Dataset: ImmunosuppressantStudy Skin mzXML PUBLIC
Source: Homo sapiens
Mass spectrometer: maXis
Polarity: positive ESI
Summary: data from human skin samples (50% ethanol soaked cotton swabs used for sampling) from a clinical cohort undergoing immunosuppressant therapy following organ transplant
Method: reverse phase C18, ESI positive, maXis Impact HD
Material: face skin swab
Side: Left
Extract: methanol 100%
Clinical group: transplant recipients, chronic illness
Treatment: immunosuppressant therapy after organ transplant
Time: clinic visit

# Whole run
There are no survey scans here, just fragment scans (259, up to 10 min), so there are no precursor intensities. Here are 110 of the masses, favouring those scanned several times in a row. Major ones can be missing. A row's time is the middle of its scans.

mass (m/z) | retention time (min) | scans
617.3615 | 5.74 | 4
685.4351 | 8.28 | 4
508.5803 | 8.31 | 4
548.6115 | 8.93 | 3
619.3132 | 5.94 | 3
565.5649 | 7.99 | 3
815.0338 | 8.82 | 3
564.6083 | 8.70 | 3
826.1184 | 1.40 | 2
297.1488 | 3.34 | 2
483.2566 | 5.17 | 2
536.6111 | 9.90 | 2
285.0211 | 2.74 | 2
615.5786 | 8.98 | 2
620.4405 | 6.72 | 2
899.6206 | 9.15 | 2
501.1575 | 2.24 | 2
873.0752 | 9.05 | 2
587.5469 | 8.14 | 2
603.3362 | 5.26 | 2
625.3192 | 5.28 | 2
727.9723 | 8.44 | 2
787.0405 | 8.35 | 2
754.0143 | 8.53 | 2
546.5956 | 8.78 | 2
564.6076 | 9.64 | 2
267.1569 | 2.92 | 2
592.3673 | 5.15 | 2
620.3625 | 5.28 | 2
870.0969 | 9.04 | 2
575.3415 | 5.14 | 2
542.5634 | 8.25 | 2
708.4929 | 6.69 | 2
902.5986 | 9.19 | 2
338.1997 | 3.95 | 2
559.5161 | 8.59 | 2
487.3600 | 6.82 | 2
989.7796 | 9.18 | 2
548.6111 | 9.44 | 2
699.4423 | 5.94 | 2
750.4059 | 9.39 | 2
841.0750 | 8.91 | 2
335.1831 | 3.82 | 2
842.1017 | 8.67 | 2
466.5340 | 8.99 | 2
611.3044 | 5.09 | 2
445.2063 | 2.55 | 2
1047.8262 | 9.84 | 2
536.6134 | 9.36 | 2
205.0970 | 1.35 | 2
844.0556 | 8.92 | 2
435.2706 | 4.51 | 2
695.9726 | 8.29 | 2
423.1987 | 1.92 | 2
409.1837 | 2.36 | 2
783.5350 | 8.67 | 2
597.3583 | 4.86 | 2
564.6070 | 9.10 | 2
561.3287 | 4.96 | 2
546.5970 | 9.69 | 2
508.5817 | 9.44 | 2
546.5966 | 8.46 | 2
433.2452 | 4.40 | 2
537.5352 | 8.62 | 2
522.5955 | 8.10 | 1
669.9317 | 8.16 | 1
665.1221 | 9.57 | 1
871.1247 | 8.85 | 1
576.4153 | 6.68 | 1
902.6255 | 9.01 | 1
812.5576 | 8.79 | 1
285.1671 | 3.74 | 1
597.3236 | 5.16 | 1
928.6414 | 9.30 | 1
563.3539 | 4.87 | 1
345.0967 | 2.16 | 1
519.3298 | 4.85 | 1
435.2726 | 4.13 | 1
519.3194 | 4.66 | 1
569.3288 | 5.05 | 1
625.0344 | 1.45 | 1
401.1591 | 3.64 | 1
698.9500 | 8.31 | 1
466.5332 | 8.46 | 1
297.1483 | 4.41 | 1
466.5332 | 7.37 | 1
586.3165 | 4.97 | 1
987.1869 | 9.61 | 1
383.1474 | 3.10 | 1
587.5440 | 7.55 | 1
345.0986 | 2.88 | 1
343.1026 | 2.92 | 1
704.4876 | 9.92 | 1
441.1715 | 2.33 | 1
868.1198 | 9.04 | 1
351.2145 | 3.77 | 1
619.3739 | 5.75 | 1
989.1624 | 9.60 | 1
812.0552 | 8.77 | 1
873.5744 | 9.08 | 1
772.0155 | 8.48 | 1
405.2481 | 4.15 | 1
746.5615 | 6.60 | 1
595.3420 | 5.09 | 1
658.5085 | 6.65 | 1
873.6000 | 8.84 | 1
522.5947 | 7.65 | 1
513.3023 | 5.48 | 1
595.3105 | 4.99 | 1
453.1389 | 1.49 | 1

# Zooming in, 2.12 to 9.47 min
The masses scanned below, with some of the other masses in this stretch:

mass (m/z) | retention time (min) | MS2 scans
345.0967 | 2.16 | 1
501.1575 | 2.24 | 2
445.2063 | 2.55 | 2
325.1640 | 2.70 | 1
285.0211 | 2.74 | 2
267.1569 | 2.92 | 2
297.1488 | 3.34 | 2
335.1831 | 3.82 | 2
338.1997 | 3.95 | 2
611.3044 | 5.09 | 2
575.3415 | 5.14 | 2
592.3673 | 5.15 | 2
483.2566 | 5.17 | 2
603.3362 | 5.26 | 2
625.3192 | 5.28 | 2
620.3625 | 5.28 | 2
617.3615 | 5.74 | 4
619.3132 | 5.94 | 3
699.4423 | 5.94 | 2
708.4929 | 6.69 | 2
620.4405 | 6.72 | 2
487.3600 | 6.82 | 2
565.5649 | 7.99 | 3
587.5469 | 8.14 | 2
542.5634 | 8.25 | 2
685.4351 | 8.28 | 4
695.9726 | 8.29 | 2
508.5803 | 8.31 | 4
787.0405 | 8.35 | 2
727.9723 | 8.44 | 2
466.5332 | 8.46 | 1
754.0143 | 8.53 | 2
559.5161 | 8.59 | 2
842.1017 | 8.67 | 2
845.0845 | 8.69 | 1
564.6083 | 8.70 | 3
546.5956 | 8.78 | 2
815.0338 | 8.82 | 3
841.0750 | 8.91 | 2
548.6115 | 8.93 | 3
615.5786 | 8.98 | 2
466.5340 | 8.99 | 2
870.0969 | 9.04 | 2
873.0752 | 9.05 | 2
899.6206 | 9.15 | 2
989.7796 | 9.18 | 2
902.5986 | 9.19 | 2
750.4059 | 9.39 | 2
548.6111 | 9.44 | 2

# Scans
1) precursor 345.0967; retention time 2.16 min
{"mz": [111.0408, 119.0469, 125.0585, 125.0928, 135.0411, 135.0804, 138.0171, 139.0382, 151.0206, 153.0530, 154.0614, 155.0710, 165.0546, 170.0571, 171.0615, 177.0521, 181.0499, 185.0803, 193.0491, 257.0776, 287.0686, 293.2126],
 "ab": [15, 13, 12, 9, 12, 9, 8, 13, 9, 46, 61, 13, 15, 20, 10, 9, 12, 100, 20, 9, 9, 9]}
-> Best ion formula, uncertain: C18H17O7+.

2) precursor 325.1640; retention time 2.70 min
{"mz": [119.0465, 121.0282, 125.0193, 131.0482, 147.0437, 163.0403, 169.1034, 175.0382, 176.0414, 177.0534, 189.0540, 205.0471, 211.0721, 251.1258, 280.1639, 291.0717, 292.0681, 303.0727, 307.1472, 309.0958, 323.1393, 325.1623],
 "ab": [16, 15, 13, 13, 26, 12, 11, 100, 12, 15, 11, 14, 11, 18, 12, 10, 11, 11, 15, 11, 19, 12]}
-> Best ion formula, uncertain: C17H25O6+.

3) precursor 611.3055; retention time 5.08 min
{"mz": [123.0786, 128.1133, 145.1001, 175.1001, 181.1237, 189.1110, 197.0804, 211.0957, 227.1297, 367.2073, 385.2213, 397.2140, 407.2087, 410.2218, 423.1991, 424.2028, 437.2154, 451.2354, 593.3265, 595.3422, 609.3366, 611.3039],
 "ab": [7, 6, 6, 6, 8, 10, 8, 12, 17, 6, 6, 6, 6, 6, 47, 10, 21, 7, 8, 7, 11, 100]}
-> The ion is C29H48NaO12+. A better scan would help confirm this.

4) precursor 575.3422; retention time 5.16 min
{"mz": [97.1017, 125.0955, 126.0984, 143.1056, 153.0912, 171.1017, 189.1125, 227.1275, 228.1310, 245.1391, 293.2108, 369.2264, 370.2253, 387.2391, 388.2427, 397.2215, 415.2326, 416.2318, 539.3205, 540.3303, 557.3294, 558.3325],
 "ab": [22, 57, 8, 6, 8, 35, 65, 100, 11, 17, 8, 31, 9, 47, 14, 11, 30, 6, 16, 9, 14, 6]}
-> Best ion formula, uncertain: C29H51O11+.
Fragment ions:
- 97.1017 C7H13+
- 125.0955 C8H13O+
- 153.0912 C9H13O2+
- 171.1017 C9H15O3+
- 189.1125 C9H17O4+
- 227.1275 C12H19O4+
- 245.1391 C12H21O5+
- 293.2108 C18H29O3+
- 369.2264 C20H33O6+
- 387.2391 C20H35O7+
- 397.2215 C21H33O7+
- 415.2326 C21H35O8+
- 539.3205 C29H47O9+
- 557.3294 C29H49O10+

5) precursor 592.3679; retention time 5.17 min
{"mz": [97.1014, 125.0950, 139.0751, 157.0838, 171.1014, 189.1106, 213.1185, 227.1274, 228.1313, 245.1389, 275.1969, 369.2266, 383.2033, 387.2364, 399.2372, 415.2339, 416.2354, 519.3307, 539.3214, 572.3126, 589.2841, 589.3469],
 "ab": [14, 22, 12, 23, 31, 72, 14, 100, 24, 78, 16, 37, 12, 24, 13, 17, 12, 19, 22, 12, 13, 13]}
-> The ion is C29H54NO11+. A better scan would help confirm this.

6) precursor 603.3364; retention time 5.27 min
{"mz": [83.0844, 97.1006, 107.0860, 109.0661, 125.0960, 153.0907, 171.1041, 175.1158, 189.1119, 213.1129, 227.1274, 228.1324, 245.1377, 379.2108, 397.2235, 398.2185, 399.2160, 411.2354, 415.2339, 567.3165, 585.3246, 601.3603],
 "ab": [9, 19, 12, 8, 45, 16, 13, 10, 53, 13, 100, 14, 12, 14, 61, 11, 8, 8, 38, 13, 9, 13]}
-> Best ion formula, uncertain: C30H51O12+.
Fragment ions:
- 97.1006 C7H13+
- 107.0860 C8H11+
- 125.0960 C8H13O+
- 153.0907 C9H13O2+
- 189.1119 C9H17O4+
- 213.1129 C11H17O4+
- 227.1274 C12H19O4+
- 245.1377 C12H21O5+
- 379.2108 C21H31O6+
- 397.2235 C21H33O7+
- 411.2354 C22H35O7+
- 415.2339 C21H35O8+
- 567.3165 C30H47O10+
- 585.3246 C30H49O11+

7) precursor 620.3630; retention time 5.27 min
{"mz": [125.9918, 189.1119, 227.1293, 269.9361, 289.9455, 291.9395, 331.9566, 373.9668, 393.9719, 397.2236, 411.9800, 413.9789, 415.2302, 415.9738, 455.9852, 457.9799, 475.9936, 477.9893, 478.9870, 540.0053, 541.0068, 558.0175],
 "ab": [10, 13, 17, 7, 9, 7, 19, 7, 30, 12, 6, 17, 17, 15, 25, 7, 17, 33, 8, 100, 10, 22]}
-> The ion is C30H54NO12+. A better scan would help confirm this. Some main peaks are unassigned, so the spectrum may be mixed.

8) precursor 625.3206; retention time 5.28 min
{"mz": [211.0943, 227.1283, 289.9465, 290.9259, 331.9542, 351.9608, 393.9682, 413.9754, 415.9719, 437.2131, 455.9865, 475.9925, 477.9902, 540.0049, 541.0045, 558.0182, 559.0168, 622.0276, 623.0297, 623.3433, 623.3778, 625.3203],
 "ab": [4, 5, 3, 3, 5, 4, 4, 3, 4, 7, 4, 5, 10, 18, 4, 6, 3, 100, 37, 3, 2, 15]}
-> The ion is C30H50NaO12+. Another ion of the same compound would help confirm this. Some main peaks are unassigned, so the spectrum may be mixed.

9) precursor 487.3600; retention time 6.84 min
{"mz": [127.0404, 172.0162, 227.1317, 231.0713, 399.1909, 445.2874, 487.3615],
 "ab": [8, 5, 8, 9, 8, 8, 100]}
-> The ion is C25H52NaO7+. Another ion of the same compound would help confirm this.

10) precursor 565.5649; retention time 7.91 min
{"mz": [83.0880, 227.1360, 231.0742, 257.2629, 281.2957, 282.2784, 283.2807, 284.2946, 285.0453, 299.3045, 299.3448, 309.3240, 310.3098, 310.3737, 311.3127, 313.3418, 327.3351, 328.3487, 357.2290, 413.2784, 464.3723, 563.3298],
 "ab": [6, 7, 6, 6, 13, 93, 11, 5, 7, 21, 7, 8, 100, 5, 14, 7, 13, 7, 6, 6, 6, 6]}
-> Likely N-[2-(hexadecanoylamino)ethyl]octadecanamide, CCCCCCCCCCCCCCCCCC(=O)NCCNC(=O)CCCCCCCCCCCCCCC or a close isomer (C36H72N2O2, [M+H]+). Likely class: Fatty Acyls. A better scan would help confirm this.
Fragment ions:
- 281.2957 C18H37N2+
- 282.2784 C18H36NO+
- 284.2946 C18H38NO+
- 299.3045 C18H39N2O+
- 310.3098 C20H40NO+
- 327.3351 C20H43N2O+

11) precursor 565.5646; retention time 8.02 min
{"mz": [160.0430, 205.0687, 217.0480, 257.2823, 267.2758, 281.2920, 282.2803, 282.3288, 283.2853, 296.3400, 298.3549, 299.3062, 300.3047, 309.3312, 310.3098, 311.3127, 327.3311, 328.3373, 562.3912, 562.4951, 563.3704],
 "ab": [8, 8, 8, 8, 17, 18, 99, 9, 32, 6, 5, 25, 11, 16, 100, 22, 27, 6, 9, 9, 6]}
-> Likely N-[2-(hexadecanoylamino)ethyl]octadecanamide, CCCCCCCCCCCCCCCCCC(=O)NCCNC(=O)CCCCCCCCCCCCCCC or a close isomer (C36H72N2O2, [M+H]+). Likely class: Fatty Acyls. A better scan would help confirm this.
Fragment ions:
- 257.2823 C17H37O+
- 282.2803 C18H36NO+
- 299.3062 C18H39N2O+
- 310.3098 C20H40NO+

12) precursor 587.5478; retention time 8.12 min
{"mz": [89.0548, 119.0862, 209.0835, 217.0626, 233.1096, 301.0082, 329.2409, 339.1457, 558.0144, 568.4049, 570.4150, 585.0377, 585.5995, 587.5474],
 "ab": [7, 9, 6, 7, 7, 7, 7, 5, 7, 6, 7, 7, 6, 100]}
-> The ion is C36H72N2NaO2+. Another ion of the same compound would help confirm this.

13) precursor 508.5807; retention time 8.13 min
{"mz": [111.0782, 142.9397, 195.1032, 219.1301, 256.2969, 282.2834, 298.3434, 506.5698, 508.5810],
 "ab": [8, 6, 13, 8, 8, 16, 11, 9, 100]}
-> Best ion formula, uncertain: C35H74N+.

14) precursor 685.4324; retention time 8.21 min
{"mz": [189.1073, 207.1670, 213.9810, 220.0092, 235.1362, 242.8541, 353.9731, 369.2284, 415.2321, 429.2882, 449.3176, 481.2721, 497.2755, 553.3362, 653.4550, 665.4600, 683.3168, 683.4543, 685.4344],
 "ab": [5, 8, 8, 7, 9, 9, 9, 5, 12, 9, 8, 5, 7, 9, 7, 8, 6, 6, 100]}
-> Best ion formula, uncertain: C42H63NaO4P+. Another ion of the same compound would help confirm this.

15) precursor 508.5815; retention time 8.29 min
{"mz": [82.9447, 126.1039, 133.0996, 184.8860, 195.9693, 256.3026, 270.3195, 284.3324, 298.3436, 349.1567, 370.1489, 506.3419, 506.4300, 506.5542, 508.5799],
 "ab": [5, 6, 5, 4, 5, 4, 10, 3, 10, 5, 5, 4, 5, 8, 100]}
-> Best ion formula, uncertain: C35H74N+.

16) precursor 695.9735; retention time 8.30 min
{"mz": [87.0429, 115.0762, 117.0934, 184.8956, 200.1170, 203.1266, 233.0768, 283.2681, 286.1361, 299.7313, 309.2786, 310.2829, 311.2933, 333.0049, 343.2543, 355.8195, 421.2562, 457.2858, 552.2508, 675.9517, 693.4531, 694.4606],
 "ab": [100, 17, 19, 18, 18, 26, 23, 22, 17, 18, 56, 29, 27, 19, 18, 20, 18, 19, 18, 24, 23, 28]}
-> Fragments with one fitting formula: 115.0762 C6H11O2+.

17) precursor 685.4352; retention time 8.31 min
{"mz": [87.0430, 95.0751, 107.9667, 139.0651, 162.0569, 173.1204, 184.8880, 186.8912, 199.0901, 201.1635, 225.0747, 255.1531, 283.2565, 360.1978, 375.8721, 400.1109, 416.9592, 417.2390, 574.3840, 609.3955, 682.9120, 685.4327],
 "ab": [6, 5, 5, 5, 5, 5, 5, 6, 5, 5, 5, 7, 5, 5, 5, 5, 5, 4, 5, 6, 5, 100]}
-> The ion is C42H63NaO4P+. Another ion of the same compound would help confirm this.

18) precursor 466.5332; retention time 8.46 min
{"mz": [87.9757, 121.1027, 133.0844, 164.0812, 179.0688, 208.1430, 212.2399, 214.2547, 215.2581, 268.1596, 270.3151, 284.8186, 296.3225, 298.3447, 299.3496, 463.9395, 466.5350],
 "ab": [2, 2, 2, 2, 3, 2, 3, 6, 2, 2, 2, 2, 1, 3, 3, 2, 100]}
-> Best ion formula, uncertain: C32H68N+.

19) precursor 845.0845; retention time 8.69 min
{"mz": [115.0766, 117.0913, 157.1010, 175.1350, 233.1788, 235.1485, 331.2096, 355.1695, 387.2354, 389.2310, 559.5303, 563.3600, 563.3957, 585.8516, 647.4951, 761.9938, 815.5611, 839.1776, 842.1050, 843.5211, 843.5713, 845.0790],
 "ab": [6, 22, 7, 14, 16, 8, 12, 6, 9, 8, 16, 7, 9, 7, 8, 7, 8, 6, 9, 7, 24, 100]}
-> Fragments with one fitting formula: 157.1010 C12H13+, 117.0913 C6H13O2+.

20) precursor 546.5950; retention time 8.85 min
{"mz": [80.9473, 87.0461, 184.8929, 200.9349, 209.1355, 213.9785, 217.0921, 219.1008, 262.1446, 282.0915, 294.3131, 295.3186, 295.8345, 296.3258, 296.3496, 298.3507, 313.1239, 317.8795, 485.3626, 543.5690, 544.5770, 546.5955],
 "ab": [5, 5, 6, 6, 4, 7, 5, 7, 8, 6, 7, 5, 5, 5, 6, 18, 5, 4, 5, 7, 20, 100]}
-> The ion is C38H76N+. A better scan would help confirm this.

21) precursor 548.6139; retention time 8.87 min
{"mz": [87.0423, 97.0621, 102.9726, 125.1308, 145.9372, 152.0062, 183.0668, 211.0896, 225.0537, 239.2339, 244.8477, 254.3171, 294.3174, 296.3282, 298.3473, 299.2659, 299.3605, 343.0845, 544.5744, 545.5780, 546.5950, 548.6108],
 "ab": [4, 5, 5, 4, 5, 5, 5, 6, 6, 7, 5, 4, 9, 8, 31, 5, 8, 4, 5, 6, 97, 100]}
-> Ranked ion formulas (unconfirmed): C38H78N+, score 0.26.

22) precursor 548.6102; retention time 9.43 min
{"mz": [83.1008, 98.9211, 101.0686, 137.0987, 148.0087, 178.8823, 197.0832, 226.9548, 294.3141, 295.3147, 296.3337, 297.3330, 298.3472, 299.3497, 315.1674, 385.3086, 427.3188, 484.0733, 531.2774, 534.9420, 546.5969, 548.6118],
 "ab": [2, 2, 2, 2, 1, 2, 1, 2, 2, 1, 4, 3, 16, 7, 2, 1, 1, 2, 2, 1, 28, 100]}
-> Best ion formula, uncertain: C38H78N+. A better scan would help confirm this.

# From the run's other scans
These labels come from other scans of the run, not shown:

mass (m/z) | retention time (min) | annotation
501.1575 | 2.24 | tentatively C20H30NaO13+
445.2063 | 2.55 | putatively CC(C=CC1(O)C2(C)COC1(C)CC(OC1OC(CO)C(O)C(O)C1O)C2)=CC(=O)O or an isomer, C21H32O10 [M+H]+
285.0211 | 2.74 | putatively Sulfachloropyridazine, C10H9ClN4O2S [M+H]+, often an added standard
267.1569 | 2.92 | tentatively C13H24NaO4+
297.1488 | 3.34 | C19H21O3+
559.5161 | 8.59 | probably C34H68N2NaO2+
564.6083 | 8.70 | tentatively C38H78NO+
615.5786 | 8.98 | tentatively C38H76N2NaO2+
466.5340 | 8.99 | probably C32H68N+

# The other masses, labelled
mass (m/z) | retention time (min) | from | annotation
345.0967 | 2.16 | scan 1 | tentatively C18H17O7+
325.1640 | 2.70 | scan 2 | tentatively C17H25O6+
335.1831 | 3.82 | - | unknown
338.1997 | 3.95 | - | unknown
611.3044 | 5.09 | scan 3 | probably C29H48NaO12+
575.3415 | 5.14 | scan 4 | tentatively C29H51O11+
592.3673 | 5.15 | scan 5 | probably C29H54NO11+
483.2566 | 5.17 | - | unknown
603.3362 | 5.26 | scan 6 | tentatively C30H51O12+
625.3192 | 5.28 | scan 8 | probably C30H50NaO12+ (the spectrum may be mixed)
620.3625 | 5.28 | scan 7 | probably C30H54NO12+ (the spectrum may be mixed)
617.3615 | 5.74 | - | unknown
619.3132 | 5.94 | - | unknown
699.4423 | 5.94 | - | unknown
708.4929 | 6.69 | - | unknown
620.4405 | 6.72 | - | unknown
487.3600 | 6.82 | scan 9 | probably C25H52NaO7+
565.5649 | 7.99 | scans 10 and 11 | likely N-[2-(hexadecanoylamino)ethyl]octadecanamide or an isomer, C36H72N2O2 [M+H]+, usually a lab contaminant
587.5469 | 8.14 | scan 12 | probably C36H72N2NaO2+
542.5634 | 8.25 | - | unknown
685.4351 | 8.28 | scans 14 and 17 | tentatively C42H63NaO4P+
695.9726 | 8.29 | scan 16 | unknown
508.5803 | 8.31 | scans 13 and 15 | tentatively C35H74N+
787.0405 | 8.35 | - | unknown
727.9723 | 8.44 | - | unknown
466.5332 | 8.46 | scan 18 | tentatively C32H68N+
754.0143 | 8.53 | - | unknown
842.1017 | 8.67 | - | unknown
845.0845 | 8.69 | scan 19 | unknown
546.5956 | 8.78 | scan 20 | probably C38H76N+
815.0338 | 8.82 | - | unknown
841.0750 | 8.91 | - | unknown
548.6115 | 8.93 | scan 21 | unknown
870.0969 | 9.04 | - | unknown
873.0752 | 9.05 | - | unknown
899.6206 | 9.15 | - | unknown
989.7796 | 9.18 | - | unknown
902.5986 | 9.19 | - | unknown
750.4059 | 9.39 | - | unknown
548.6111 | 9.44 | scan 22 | tentatively C38H78N+